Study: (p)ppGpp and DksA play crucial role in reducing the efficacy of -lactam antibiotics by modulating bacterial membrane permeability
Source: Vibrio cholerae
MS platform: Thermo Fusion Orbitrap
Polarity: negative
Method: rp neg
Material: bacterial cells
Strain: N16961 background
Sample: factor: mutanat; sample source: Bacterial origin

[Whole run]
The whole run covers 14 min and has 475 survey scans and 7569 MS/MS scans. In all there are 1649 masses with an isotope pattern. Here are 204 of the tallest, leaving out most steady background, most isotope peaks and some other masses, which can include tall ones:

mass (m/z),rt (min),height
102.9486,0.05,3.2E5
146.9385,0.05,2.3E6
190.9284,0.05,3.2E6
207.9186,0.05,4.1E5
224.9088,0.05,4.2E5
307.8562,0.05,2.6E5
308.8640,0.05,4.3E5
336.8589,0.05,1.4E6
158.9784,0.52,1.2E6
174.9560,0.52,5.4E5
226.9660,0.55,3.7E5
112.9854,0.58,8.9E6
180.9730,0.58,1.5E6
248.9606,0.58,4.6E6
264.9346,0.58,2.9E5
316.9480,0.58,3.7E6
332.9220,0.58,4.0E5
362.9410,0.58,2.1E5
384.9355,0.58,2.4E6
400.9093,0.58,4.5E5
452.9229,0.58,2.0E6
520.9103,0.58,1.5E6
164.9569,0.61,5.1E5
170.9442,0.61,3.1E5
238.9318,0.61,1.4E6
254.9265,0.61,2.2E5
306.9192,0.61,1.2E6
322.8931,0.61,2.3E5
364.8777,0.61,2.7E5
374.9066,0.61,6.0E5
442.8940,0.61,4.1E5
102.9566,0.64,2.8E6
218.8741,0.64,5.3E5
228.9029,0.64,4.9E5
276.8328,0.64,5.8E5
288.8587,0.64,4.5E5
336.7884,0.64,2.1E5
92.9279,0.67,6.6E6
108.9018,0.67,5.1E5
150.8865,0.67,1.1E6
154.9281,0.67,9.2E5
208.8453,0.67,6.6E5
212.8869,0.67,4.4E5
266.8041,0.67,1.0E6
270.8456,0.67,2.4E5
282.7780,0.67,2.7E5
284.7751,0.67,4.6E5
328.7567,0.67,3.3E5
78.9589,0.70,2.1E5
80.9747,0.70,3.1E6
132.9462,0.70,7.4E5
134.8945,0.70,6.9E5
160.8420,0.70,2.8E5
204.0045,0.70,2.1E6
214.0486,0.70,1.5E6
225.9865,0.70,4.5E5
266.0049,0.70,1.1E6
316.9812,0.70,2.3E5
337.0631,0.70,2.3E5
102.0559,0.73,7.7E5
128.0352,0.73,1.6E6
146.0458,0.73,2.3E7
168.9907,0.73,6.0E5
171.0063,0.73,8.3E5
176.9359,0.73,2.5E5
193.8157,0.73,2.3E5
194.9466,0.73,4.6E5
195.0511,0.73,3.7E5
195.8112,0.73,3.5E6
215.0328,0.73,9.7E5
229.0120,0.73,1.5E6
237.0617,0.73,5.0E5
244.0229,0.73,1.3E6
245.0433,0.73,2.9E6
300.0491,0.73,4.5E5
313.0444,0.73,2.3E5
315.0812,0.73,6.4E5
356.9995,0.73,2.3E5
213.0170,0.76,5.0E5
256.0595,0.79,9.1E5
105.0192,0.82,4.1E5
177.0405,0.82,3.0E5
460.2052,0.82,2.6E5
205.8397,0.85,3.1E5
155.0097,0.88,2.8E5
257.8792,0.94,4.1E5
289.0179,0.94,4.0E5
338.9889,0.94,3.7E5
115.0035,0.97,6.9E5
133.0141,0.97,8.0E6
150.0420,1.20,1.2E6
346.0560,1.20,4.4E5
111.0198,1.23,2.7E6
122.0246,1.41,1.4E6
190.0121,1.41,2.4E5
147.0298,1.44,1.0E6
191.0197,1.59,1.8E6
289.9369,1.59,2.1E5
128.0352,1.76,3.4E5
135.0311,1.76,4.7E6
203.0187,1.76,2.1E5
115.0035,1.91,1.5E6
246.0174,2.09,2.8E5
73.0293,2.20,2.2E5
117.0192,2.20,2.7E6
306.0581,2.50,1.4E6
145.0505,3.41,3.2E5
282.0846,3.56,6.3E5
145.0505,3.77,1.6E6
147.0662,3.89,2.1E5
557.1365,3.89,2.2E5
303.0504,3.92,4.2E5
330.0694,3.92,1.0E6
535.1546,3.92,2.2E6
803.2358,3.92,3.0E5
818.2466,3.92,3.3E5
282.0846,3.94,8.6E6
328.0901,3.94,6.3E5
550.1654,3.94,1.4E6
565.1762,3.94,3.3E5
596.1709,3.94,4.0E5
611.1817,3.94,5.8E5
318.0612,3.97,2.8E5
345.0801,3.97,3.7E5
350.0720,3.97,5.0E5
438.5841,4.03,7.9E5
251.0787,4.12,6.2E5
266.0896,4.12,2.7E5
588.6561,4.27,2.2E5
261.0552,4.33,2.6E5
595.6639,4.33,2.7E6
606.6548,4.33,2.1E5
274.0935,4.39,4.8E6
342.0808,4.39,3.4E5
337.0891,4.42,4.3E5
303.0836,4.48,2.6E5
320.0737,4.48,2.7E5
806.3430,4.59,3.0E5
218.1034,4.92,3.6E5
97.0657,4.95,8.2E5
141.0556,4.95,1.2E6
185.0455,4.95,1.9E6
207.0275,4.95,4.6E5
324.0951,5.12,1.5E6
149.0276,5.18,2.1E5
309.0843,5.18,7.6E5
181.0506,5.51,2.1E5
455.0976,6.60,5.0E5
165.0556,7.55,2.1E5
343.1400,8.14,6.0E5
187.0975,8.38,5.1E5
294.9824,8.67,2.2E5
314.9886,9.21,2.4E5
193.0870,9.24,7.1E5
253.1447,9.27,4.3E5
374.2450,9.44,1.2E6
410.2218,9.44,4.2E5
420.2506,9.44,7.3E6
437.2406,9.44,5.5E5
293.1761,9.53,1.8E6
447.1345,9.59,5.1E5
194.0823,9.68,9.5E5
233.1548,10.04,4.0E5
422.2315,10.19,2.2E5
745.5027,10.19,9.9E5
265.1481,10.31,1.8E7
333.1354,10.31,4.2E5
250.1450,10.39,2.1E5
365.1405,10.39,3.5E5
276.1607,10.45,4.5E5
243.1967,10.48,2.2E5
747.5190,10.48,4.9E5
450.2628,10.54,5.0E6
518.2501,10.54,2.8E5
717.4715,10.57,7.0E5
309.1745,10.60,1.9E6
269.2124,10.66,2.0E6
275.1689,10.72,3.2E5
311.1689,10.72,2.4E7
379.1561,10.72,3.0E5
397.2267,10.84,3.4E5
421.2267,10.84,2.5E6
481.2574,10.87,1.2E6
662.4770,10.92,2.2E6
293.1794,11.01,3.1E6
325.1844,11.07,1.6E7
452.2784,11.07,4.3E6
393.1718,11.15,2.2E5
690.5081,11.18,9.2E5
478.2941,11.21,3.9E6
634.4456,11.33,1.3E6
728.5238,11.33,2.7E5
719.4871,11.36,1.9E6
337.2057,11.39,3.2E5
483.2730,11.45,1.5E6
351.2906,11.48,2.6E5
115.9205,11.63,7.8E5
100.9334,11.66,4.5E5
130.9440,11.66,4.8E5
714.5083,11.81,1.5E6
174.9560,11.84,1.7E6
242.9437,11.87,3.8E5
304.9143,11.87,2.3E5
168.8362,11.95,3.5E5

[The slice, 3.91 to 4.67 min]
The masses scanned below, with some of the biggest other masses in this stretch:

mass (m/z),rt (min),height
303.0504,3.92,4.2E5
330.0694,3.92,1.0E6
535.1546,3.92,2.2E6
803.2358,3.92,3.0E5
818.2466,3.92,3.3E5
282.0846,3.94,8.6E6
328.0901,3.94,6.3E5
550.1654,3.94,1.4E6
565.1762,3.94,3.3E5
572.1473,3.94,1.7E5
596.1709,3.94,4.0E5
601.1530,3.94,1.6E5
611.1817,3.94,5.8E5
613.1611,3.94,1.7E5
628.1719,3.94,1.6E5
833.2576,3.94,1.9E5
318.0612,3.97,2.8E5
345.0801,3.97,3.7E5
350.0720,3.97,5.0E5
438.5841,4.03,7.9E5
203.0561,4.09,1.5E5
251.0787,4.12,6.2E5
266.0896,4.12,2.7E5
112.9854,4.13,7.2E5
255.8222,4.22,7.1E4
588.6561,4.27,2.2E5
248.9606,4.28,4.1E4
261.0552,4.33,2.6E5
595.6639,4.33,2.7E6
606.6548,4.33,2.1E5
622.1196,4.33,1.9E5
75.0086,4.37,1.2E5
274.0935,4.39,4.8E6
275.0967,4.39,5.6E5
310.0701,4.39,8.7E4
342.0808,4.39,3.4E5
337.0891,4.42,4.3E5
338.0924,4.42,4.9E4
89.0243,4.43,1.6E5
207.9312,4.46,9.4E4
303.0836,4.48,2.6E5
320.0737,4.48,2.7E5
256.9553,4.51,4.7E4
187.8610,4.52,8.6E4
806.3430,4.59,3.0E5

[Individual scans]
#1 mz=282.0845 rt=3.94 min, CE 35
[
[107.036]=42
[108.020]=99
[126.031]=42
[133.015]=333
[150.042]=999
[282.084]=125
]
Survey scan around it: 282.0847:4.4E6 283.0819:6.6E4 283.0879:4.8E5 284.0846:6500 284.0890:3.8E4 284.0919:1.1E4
Guanosine, C10H13N5O5, [M-H]-, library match (level 2). SMILES Nc1nc(=O)c2ncn(C3OC(CO)C(O)C3O)c2[nH]1 No standard was run, so an isomer is possible.
Fragment ions: 107.036: C4H3N4- (loss of C6H9NO5) | 108.020: C4H2N3O- (loss of C6H10N2O4) | 126.031: C4H4N3O2- (loss of C6H8N2O3) | 150.042: C5H4N5O- (*n1cnc2c(=O)nc(N)[nH]c21) | 282.084: C10H12N5O5- precursor

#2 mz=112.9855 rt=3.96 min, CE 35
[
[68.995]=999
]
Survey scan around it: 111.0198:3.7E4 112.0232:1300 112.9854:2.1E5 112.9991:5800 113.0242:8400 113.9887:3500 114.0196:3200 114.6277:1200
[M-H]- of C2HF3O2, probably Trifluoroacetic acid, O=C(O)C(F)(F)F. Likely class: Carboxylic acids and derivatives. A better scan would help confirm this.
Ranked candidates for C2HF3O2 [M-H]-: Trifluoroacetic acid, O=C(O)C(F)(F)F (0.77) | something else (0.23)
Fragment ions: 68.995: CF3- (loss of CO2)

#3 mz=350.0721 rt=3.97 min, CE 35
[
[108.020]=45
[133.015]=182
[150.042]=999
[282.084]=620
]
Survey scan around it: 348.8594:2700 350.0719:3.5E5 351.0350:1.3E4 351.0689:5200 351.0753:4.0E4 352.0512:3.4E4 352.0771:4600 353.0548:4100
Comes out with scan 1, and the two masses fit one molecule, C10H13N5O5, as [M-H]- there and [M-H+HCOONa]- here. [M-H+HCOONa]- of C10H13N5O5; a weak lead is Guanosine, Nc1nc2c(ncn2C2OC(CO)C(O)C2O)c(=O)[nH]1 or something close to it. Another ion of the same compound would help confirm this.
Fragment ions: 108.020: C4H2N3O- | 150.042: C5H4N5O- | 282.084: C10H12N5O5- (loss of CHNaO2)

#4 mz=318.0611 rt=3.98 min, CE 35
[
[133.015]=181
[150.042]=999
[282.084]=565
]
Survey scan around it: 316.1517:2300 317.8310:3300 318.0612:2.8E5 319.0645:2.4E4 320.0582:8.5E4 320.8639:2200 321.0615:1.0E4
Appears at about the same time as scan 1, and together they fit one molecule, C10H13N5O5, as [M-H]- there and [M+Cl]- here. [M+Cl]- of C10H13N5O5, probably Guanosine, Nc1nc2c(ncn2C2OC(CO)C(O)C2O)c(=O)[nH]1. Likely class: Purine nucleosides.
Ranked candidates for C10H13N5O5 [M+Cl]-: Guanosine, Nc1nc2c(ncn2C2OC(CO)C(O)C2O)c(=O)[nH]1 (0.87) | something else (0.13)
Fragment ions: 150.042: C5H4N5O- (*n1cnc2c(=O)[nH]c(N)nc21) | 282.084: C10H12N5O5- (loss of HCl)

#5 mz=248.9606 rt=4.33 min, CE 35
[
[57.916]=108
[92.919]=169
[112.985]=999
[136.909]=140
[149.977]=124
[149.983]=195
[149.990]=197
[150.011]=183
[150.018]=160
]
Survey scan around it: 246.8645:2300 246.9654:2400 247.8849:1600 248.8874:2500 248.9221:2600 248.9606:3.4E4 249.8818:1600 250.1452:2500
Likely inorganic or metal-containing ion.

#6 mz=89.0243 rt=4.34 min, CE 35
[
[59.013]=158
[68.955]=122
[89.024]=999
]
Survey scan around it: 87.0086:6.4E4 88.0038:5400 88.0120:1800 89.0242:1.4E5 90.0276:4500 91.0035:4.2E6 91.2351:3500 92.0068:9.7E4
Likely formula C3H6O3 ([M-H]-, ion C3H5O3-). A better scan would help confirm this.
Fragment ions: 59.013: C2H3O2- (loss of CH2O) | 89.024: C3H5O3- precursor

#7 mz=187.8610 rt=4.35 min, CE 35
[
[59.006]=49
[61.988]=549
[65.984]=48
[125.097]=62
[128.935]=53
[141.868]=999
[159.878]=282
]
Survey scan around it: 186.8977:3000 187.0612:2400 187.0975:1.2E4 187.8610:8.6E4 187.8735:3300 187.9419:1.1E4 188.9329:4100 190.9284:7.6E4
Likely inorganic or metal-containing ion.

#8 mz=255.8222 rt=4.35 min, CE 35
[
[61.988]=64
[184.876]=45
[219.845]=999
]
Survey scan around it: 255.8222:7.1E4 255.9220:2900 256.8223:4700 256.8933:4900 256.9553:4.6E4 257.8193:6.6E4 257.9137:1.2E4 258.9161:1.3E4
Likely inorganic or metal-containing ion.

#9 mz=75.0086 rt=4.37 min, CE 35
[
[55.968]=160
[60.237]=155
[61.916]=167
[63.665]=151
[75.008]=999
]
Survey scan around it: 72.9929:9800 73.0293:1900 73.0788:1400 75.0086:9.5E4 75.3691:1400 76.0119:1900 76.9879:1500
Composition C2H3O3-; not identified further. A better scan would help confirm this.

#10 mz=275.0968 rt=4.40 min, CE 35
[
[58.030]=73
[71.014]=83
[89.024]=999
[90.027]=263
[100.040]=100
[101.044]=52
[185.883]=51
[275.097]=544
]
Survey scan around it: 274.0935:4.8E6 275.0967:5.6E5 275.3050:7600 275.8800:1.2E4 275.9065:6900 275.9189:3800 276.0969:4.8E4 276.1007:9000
Likely formula C11H17NO7 ([M-H]-, ion C11H16NO7-). What was isolated is the M+1 isotope of that ion.

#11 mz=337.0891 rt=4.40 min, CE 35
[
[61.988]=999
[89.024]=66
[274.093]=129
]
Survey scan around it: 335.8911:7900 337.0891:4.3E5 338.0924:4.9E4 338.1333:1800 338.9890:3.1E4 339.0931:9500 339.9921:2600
Ion formula probably C11H17N2O10-.
Fragment ions: 89.024: C3H5O3-

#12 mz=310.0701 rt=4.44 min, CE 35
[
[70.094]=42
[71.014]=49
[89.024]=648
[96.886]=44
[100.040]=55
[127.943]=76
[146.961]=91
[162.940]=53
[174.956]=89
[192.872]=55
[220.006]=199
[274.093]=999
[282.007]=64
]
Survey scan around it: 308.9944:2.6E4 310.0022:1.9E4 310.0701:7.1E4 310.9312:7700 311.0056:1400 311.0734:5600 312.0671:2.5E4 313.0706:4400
Ion formula probably C11H17ClNO7-.
Ranked candidates for C11H17NO7 [M+Cl]-: CC(O)=NC1C2OCC(O2)C(O)C1OC(C)C(=O)O (0.45) | something else (0.55)
Fragment ions: 71.014: C3H3O2- | 89.024: C3H5O3- | 100.040: C4H6NO2- | 274.093: C11H16NO7- (loss of HCl)

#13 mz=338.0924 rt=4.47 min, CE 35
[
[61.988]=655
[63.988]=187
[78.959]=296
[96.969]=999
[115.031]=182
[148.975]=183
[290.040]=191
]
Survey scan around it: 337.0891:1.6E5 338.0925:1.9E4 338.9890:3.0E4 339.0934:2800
Tentative formulas, best first: C12H22NO6P2- 0.26.

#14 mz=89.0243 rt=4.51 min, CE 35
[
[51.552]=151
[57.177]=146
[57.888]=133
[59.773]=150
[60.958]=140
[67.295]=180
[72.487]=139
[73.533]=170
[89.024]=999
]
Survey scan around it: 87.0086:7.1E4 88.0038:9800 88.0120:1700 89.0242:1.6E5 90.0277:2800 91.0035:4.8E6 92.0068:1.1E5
Ion formula probably C3H5O3-. May be an in-source fragment. Some main peaks are unassigned, so the spectrum may be mixed.

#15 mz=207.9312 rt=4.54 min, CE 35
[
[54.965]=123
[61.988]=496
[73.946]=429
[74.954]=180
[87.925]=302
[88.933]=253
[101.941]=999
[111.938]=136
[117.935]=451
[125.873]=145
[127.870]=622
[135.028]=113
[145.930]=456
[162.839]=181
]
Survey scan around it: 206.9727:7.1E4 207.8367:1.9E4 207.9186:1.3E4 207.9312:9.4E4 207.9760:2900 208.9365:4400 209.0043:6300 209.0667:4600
Likely inorganic or metal-containing ion.

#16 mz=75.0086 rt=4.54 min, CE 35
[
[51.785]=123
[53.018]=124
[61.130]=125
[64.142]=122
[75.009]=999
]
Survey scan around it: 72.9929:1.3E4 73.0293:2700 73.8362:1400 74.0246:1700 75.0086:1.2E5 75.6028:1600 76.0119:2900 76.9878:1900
Composition C2H3O3-; not identified further. A better scan would help confirm this.

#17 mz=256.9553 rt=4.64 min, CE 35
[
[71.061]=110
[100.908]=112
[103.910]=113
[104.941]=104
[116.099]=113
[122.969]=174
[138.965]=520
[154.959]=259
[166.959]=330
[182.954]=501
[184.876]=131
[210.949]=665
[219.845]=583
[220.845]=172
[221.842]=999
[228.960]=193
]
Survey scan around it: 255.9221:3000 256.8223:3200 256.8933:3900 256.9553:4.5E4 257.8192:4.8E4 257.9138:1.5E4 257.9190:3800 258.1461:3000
Likely inorganic or metal-containing ion.

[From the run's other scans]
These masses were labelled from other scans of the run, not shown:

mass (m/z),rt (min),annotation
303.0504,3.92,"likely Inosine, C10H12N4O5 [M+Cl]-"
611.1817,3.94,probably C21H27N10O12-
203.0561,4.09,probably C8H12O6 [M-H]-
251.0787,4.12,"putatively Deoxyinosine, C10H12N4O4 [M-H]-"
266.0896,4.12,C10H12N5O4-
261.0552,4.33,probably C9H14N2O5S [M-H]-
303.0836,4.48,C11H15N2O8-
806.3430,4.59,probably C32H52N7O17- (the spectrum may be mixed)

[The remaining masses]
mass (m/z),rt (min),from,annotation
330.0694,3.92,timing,probably [M+NO3]- of the molecule that gives 303.0504 (likely Inosine)
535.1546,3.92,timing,probably [2M-H]- of the molecule that gives 303.0504 (likely Inosine)
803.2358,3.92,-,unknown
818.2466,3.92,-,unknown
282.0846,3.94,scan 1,"putatively Guanosine, C10H13N5O5 [M-H]-"
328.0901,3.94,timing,probably [M+HCOO]- of the molecule that gives 282.0846 (putatively Guanosine)
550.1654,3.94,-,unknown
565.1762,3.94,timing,probably [2M-H]- of the molecule that gives 282.0846 (putatively Guanosine)
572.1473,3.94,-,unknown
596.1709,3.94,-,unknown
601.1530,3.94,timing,probably [M+Cl]- of the molecule that gives 611.1817 (C20H26N10O10)
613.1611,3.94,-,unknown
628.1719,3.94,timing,probably [M+NO3]- of the molecule that gives 611.1817 (C20H26N10O10)
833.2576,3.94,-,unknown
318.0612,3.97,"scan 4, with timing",probably [M+Cl]- of the molecule that gives 282.0846 (putatively Guanosine)
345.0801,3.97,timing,probably [M+NO3]- of the molecule that gives 282.0846 (putatively Guanosine)
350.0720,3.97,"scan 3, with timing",probably [M-H+HCOONa]- of the molecule that gives 282.0846 (putatively Guanosine)
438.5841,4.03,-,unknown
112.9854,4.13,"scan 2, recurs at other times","likely Trifluoroacetic acid, C2HF3O2 [M-H]-, usually a lab contaminant (perhaps background, or a peak's tail)"
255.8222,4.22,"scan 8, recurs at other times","probably an inorganic or metal-containing ion (perhaps background, or a peak's tail)"
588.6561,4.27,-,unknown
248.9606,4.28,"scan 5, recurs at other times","probably an inorganic or metal-containing ion (perhaps background, or a peak's tail)"
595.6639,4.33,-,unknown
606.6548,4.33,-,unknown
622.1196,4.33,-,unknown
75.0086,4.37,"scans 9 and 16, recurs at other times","probably C2H3O3- (perhaps background, or a peak's tail)"
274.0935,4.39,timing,probably [M-H]- of the molecule that gives 310.0701 (tentatively C11H17NO7)
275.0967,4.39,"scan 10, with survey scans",probably an isotope peak of 274.0935
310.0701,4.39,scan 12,"tentatively C11H17ClNO7-, which with 274.0935 and 342.0808 fits [M+Cl]- of C11H17NO7"
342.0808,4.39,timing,probably [M-H+HCOONa]- of the molecule that gives 310.0701 (tentatively C11H17NO7)
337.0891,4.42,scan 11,tentatively C11H17N2O10-
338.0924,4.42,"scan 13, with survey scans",probably an isotope peak of 337.0891
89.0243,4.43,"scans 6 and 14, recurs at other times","probably C3H6O3 [M-H]- (perhaps background, or a peak's tail)"
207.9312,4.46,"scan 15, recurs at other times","probably an inorganic or metal-containing ion (perhaps background, or a peak's tail)"
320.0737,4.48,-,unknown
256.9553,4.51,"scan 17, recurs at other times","probably an inorganic or metal-containing ion (perhaps background, or a peak's tail)"
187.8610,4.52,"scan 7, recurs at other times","probably an inorganic or metal-containing ion (perhaps background, or a peak's tail)"

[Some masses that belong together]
- At 3.92 min, 3 masses probably come from one molecule, likely Inosine (C10H12N4O5): 303.0504 [M+Cl]-, 330.0694 [M+NO3]- and 535.1546 [2M-H]-.
- At 3.94 min, 6 masses probably come from one molecule, putatively Guanosine (C10H13N5O5): 282.0846 [M-H]-, 328.0901 [M+HCOO]-, 318.0612 [M+Cl]-, 345.0801 [M+NO3]-, 350.0720 [M-H+HCOONa]- and 565.1762 [2M-H]-.
- At 3.94 min, 3 masses probably come from one molecule, C20H26N10O10: 611.1817 [M+HCOO]-, 601.1530 [M+Cl]- and 628.1719 [M+NO3]-.
- At 4.39 min, 3 masses probably come from one molecule, C11H17NO7: 310.0701 [M+Cl]-, 274.0935 [M-H]- and 342.0808 [M-H+HCOONa]-.